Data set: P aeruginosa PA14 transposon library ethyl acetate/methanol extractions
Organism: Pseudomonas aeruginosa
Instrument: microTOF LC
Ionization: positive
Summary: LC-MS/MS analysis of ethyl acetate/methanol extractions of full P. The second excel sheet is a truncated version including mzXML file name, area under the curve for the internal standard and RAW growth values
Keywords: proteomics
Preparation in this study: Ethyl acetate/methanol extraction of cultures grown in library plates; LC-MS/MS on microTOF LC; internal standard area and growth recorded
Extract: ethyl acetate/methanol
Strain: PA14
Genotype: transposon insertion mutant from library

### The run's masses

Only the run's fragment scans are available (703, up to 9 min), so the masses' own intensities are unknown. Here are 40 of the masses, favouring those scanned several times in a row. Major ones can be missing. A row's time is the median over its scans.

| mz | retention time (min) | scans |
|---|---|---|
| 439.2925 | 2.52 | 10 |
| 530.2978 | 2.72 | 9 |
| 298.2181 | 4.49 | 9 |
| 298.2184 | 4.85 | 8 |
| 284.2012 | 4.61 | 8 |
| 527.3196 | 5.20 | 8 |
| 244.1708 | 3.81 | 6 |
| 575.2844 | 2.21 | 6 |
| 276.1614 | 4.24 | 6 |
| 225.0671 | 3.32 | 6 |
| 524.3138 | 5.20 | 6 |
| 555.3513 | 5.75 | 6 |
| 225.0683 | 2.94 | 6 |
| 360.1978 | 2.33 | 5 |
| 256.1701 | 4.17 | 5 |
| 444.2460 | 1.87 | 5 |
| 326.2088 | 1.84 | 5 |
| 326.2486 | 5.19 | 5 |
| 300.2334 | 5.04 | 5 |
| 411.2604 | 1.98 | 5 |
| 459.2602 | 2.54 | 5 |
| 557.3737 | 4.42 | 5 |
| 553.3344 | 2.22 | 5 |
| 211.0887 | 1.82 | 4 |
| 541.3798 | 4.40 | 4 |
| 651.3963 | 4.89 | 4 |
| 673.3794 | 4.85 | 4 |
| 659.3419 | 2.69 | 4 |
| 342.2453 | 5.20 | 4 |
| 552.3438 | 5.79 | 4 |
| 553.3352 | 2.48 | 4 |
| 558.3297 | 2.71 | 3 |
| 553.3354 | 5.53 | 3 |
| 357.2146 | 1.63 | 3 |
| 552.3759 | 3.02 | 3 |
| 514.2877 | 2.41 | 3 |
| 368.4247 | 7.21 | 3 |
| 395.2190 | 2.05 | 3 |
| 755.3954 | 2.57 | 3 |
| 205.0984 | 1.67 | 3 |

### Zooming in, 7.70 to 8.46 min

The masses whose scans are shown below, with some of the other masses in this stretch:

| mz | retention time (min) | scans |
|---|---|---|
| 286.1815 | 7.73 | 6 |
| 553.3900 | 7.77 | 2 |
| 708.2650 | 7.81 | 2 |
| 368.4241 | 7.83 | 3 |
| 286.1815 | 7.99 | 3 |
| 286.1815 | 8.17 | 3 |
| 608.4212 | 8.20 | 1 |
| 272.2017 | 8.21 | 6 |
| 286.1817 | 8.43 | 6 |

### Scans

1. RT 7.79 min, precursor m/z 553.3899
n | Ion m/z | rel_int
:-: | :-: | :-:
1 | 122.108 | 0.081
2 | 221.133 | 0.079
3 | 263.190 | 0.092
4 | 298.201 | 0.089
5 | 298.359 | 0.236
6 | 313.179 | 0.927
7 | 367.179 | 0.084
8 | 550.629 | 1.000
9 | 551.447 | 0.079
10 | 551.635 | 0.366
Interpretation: Ion formula probably C30H58NaO5S+. This scan alone may not settle the call. Much of the strong signal is not assigned to this ion.

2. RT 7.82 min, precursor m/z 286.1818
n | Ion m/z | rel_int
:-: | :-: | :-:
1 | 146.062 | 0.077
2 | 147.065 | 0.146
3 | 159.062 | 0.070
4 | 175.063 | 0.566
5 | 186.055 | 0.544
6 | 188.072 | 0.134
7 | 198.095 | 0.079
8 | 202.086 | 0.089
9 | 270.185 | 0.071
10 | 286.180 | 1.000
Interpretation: Ion formula probably C18H24NO2+. Confidence 0.61.
Peak formulas, by exact mass:
186.055: C11H8NO2+
188.072: C11H10NO2+ (loss of C7H14)
202.086: C12H12NO2+ (loss of C6H12)
286.180: C18H24NO2+ precursor
Chance of each structure for C18H23NO2 [M+H]+:
1-hydroxy-2-(non-1-en-1-yl)quinolin-4-one, CCCCCCCC=Cc1cc(=O)c2ccccc2n1O, p=14%
not listed, p=86%

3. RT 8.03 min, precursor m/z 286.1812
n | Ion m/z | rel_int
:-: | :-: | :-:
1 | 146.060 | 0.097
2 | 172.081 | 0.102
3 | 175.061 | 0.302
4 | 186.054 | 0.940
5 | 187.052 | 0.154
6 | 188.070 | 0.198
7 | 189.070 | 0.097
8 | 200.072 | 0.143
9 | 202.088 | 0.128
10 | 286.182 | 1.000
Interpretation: Likely calcium adduct ion: CaC15H29NNa+. Confidence 0.79.

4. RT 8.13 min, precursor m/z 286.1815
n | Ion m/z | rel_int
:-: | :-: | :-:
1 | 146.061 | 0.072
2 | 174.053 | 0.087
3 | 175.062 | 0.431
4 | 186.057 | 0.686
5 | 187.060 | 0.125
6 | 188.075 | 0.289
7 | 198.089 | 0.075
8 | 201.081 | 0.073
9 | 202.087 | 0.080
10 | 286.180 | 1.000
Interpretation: Likely calcium adduct ion: CaC15H29NNa+. Confidence 0.79.

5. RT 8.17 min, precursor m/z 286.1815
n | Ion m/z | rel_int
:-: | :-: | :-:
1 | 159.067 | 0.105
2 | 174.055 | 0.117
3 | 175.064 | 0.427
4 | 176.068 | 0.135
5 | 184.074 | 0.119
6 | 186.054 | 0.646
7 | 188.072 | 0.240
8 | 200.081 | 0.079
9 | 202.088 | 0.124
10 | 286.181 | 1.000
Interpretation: Likely calcium adduct ion: CaC15H29NNa+. Confidence 0.79.

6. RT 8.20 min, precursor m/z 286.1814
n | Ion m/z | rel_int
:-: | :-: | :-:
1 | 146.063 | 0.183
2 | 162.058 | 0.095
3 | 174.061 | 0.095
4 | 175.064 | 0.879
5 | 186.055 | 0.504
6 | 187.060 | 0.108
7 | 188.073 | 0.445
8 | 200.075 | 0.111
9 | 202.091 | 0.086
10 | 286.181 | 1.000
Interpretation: Ion C18H24NO2+, likely [M+H]+ of C18H23NO2; structure open. This scan alone may not settle the call. Confidence 0.87.
Peak formulas, by exact mass:
186.055: C11H8NO2+
188.073: C11H10NO2+ (loss of C7H14)

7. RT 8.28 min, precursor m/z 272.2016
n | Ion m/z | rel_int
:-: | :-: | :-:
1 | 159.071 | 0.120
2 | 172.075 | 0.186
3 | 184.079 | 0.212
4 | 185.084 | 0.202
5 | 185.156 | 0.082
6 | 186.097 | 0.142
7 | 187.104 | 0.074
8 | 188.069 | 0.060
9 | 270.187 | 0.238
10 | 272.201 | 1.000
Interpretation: Ion C18H26NO+, likely [M+H]+ of C18H25NO; structure open.

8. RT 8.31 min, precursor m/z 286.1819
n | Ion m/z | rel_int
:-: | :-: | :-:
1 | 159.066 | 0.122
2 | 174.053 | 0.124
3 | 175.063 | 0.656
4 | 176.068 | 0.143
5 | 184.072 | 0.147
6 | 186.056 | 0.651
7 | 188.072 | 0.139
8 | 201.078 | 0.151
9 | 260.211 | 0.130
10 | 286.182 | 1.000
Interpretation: Likely calcium adduct ion: CaC17H28N+. Confidence 0.68.

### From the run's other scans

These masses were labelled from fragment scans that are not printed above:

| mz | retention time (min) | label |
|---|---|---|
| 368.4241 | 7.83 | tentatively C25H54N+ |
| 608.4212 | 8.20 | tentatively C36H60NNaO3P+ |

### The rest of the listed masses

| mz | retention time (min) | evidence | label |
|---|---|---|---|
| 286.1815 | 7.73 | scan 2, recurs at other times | tentatively C18H24NO2+ (perhaps background, or a peak's tail) |
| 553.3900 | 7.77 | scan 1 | tentatively C30H58NaO5S+ (the spectrum may be mixed) |
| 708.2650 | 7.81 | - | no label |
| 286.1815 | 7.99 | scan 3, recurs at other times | probably a calcium adduct ion (perhaps background, or a peak's tail) |
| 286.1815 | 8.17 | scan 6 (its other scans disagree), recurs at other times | probably C18H23NO2 [M+H]+ (perhaps background, or a peak's tail) |
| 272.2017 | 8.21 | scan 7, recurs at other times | probably C18H25NO [M+H]+ (perhaps background, or a peak's tail) |
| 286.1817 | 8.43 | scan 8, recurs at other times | probably a calcium adduct ion (perhaps background, or a peak's tail) |